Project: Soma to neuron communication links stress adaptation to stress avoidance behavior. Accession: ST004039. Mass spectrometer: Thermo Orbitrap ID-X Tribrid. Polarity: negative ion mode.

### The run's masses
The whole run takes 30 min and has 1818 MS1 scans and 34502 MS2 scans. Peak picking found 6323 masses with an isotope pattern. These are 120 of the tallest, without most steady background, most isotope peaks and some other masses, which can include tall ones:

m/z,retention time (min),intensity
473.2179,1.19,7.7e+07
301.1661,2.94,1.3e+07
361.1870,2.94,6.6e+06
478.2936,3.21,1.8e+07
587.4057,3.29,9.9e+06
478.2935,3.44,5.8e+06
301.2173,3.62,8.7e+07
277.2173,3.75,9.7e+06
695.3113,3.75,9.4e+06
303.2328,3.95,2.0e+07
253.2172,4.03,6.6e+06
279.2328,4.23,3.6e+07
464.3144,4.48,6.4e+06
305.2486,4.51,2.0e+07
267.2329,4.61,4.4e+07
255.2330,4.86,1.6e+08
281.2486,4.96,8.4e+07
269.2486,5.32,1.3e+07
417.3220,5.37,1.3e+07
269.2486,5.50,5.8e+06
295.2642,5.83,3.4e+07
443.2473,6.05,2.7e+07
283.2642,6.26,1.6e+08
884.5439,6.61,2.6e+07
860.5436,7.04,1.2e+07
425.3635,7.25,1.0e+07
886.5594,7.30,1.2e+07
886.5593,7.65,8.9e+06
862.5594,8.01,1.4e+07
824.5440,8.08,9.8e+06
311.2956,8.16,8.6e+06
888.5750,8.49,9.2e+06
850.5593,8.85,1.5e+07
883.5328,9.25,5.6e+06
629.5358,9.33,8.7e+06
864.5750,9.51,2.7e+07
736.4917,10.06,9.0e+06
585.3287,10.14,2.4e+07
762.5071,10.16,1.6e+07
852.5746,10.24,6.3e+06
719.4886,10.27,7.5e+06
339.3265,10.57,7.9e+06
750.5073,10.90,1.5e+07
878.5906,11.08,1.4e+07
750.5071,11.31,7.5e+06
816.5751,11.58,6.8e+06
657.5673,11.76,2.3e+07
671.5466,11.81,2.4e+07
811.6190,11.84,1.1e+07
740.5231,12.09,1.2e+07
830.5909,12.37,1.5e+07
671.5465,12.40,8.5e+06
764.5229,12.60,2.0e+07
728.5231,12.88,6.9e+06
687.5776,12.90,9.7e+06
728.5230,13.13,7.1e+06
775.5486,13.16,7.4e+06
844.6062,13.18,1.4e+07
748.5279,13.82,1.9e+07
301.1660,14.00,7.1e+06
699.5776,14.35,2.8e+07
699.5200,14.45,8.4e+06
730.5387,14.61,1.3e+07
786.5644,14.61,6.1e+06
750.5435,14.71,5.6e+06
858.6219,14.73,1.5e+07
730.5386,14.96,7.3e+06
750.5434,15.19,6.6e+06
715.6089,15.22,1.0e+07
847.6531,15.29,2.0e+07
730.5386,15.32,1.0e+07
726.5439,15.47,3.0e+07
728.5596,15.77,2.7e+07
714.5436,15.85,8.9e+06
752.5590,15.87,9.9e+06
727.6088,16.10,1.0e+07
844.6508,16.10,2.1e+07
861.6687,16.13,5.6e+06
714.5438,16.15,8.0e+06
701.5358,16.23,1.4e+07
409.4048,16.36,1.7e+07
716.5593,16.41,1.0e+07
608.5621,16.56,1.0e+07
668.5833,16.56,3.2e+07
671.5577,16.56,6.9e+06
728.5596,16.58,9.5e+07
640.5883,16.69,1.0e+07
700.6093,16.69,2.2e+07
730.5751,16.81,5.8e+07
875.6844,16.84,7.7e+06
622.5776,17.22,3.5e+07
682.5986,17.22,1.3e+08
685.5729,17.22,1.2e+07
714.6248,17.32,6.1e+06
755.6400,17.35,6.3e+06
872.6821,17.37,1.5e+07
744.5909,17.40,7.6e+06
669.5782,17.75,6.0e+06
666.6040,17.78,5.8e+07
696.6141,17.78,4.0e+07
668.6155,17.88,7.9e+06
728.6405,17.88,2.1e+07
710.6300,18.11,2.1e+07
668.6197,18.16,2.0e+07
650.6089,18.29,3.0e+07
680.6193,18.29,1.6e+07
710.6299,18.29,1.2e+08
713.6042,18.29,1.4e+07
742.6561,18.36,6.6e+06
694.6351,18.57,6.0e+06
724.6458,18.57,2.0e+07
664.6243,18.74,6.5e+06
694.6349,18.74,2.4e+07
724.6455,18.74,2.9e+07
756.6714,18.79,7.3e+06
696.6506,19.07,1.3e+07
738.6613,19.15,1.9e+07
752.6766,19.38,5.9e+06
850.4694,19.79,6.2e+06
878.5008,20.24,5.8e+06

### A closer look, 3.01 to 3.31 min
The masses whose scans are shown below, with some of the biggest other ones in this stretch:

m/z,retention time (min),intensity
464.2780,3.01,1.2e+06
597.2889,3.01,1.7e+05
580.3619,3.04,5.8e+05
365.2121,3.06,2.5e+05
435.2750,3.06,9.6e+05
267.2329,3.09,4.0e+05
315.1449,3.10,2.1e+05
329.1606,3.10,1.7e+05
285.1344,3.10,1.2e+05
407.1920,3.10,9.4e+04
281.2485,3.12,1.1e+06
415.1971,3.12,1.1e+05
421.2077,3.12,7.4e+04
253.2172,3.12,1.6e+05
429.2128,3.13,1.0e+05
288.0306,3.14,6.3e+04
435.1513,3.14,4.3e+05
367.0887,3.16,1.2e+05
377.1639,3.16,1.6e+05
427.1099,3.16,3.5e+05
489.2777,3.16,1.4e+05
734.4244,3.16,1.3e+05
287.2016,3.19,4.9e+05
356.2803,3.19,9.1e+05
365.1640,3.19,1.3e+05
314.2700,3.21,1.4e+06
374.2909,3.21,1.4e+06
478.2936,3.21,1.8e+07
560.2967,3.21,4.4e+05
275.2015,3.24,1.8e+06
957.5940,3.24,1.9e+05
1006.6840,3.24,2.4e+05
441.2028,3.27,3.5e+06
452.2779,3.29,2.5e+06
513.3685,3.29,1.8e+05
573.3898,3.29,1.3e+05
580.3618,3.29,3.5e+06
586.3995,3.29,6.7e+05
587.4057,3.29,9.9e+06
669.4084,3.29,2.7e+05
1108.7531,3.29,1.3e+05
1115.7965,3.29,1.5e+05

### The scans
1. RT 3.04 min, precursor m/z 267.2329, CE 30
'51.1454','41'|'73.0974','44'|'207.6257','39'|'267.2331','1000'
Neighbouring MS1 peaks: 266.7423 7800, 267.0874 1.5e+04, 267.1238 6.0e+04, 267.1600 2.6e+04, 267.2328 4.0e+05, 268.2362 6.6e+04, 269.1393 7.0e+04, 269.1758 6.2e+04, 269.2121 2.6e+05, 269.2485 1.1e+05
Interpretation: Ion formula probably C17H31O2-. This scan alone may not settle the call.

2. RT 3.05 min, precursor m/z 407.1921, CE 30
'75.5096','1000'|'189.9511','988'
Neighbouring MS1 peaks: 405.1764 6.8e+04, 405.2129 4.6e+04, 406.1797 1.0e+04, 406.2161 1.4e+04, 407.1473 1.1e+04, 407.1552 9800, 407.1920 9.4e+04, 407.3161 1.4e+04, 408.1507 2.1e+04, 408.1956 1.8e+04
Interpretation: Ion formula probably C18H31O10-. This scan alone may not settle the call. Some main peaks are unassigned, so the spectrum may be mixed.

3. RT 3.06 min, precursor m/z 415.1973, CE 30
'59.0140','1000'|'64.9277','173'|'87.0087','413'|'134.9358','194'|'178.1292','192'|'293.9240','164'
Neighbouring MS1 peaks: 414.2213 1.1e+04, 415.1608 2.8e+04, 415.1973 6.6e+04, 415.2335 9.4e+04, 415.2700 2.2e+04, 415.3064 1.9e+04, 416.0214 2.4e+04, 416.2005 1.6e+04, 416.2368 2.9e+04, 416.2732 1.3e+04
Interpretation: The ion is C20H31O9-. This scan alone may not settle the call. The spectrum may be mixed.
Annotated peaks:
- m/z 59.0140 C2H3O2-
- m/z 87.0087 C3H3O3-

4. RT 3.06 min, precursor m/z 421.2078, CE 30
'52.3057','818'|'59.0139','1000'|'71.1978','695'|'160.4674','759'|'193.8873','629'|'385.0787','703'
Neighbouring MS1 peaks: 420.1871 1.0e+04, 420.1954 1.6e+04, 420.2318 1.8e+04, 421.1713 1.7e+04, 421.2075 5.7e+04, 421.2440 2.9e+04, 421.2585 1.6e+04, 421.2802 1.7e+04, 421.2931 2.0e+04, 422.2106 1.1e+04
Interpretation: Ion formula probably C19H33O10-. This scan alone may not settle the call. Some main peaks are unassigned, so the spectrum may be mixed. The spectrum may be mixed.

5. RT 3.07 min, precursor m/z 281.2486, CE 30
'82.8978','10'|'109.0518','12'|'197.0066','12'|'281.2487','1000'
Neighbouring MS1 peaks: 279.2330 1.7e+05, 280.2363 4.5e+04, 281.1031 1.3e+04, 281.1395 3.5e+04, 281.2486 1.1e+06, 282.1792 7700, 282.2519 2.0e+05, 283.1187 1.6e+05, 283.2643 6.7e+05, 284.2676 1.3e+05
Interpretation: Ion formula probably C18H33O2-. This scan alone may not settle the call.

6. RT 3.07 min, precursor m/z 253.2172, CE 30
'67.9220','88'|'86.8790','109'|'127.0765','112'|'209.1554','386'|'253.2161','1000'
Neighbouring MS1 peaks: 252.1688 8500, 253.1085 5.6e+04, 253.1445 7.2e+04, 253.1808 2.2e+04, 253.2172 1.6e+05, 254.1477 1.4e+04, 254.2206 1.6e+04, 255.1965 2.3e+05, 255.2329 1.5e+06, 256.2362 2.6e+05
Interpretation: Ion C16H29O2-, likely [M-H]- of C16H30O2; structure open.
Annotated peaks:
- m/z 127.0765 C7H11O2-
- m/z 209.1554 C13H21O2- loss of C3H8
- m/z 253.2161 C16H29O2- precursor

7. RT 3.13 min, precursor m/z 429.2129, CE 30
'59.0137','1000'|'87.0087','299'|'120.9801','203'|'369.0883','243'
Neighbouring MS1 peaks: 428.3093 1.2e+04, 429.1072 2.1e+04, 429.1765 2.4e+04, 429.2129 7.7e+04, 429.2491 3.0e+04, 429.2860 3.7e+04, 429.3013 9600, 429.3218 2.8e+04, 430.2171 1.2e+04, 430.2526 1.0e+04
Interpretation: Ion formula probably C21H33O9-. This scan alone may not settle the call. The spectrum may be mixed.
Annotated peaks:
- m/z 59.0137 C2H3O2-
- m/z 87.0087 C3H3O3-

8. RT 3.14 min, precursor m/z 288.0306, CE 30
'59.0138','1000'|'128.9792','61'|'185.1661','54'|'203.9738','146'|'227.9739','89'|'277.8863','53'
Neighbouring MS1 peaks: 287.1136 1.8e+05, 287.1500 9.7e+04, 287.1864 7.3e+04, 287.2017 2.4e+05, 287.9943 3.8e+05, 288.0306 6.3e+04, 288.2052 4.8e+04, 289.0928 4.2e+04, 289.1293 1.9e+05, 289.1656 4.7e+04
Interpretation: Ranked ion formulas (unconfirmed): C11H12Cl2N3O2-, score 0.51. If right, neutral C11H13Cl2N3O2, [M-H]-. If C11H12Cl2N3O2-: fragments: 227.9739 C8H4Cl2N3O-, 203.9738 C6H4Cl2N3O-, 59.0138 C2H3O2-. The spectrum may be mixed.

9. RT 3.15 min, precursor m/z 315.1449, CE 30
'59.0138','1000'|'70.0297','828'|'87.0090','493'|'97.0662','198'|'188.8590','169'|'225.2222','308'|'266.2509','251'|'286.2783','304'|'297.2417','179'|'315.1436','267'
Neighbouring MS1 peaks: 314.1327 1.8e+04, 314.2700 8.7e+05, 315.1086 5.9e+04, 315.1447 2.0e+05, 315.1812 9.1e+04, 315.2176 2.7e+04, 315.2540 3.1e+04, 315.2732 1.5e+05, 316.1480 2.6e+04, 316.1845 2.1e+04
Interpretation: Ion formula probably C15H23O7-. This scan alone may not settle the call. The spectrum may be mixed.

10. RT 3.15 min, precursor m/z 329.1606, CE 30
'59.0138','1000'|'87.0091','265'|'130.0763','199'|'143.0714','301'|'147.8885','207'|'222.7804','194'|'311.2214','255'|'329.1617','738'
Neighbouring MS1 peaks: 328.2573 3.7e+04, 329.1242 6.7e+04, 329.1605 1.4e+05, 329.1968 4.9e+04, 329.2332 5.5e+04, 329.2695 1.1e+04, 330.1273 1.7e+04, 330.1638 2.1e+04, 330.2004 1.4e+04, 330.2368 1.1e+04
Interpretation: Ion formula probably C16H25O7-. This scan alone may not settle the call. The spectrum may be mixed.
Annotated peaks:
- m/z 59.0138 C2H3O2-
- m/z 87.0091 C3H3O3-
- m/z 143.0714 C7H11O3-
- m/z 329.1617 C16H25O7- precursor

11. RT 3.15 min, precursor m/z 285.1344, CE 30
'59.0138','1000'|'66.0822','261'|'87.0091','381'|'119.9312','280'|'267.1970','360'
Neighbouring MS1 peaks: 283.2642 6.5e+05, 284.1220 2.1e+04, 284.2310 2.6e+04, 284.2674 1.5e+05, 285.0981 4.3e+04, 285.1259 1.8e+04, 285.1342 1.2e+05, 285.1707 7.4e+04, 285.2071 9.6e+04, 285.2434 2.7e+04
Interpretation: Ion formula probably C14H21O6-. The spectrum may be mixed.
Annotated peaks:
- m/z 59.0138 C2H3O2-
- m/z 87.0091 C3H3O3-

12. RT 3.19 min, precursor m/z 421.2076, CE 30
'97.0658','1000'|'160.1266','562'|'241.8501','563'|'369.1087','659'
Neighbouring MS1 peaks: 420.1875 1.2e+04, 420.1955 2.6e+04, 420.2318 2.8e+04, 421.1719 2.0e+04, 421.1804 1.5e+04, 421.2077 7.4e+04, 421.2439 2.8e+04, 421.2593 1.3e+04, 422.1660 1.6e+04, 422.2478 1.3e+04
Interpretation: The ion is C19H33O10-. This ion alone may not settle the call.
Annotated peaks:
- m/z 97.0658 C6H9O-
- m/z 160.1266 C12H16-•

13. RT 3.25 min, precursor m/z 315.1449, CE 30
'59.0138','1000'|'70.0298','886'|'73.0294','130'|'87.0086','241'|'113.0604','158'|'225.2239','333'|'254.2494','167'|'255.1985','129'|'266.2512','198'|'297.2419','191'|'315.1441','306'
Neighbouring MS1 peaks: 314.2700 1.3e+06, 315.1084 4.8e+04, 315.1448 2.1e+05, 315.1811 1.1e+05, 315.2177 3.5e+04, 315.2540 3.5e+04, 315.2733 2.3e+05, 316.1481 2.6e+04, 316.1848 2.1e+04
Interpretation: Ion formula probably C15H23O7-. This scan alone may not settle the call. The spectrum may be mixed.

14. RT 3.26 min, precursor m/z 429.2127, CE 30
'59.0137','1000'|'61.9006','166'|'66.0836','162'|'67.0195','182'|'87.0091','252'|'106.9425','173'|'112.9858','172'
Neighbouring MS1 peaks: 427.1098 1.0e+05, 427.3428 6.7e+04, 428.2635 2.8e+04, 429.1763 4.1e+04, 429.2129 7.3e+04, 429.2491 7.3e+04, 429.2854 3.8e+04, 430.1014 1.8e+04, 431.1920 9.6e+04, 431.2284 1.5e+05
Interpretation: Ion formula probably C21H33O9-. The spectrum may be mixed.
Annotated peaks:
- m/z 59.0137 C2H3O2-
- m/z 67.0195 C4H3O-
- m/z 87.0091 C3H3O3-

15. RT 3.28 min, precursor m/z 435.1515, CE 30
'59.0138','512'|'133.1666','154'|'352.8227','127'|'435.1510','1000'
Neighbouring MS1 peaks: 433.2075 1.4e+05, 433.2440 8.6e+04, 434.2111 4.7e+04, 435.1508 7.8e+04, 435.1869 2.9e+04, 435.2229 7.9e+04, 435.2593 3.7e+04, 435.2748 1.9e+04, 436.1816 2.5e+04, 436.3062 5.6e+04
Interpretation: Ion formula probably C18H27O12-. This scan alone may not settle the call. The spectrum may be mixed.
Annotated peaks:
- m/z 59.0138 C2H3O2-
- m/z 435.1510 C18H27O12- precursor

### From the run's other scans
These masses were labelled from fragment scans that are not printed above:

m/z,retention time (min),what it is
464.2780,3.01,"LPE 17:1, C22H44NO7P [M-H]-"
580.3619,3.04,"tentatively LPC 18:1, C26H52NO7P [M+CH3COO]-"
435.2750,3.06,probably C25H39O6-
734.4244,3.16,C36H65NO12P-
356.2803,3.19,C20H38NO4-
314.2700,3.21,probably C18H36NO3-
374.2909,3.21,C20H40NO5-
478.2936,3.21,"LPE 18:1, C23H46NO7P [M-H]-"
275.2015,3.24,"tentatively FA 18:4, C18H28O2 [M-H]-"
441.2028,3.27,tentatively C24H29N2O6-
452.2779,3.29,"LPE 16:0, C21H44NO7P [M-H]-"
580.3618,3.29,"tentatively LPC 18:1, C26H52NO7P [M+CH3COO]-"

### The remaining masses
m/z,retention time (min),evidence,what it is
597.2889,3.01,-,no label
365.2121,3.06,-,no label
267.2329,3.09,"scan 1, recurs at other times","tentatively C17H31O2- (perhaps background, or a peak's tail)"
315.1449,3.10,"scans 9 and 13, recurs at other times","tentatively C15H23O7- (the spectrum may be mixed) (perhaps background, or a peak's tail)"
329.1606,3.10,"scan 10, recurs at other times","tentatively C16H25O7- (the spectrum may be mixed) (perhaps background, or a peak's tail)"
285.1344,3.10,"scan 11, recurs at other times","tentatively C14H21O6- (the spectrum may be mixed) (perhaps background, or a peak's tail)"
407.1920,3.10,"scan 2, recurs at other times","tentatively C18H31O10- (the spectrum may be mixed) (perhaps background, or a peak's tail)"
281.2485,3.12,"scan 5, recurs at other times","tentatively C18H33O2- (perhaps background, or a peak's tail)"
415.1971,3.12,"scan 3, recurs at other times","probably C20H31O9- (the spectrum may be mixed) (perhaps background, or a peak's tail)"
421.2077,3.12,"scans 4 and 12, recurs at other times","tentatively C19H33O10- (the spectrum may be mixed) (perhaps background, or a peak's tail)"
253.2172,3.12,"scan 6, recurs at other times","probably C16H30O2 [M-H]- (perhaps background, or a peak's tail)"
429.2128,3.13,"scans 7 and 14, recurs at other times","tentatively C21H33O9- (the spectrum may be mixed) (perhaps background, or a peak's tail)"
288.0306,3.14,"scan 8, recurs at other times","no label (perhaps background, or a peak's tail)"
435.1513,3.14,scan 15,tentatively C18H27O12- (the spectrum may be mixed)
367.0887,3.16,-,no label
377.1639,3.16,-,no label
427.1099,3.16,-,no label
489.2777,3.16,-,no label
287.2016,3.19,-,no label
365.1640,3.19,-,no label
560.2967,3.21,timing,probably [M-H+CH3COONa]- of the molecule that gives 478.2936 (LPE 18:1)
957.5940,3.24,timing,probably [2M-H]- of the molecule that gives 478.2936 (LPE 18:1)
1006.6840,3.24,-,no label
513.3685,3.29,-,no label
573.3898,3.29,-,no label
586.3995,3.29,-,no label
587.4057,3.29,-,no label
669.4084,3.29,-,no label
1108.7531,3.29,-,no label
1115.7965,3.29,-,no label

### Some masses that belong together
- At 3.21 min, 3 masses probably come from one molecule, LPE 18:1 (C23H46NO7P): 478.2936 [M-H]-, 560.2967 [M-H+CH3COONa]- and 957.5940 [2M-H]-.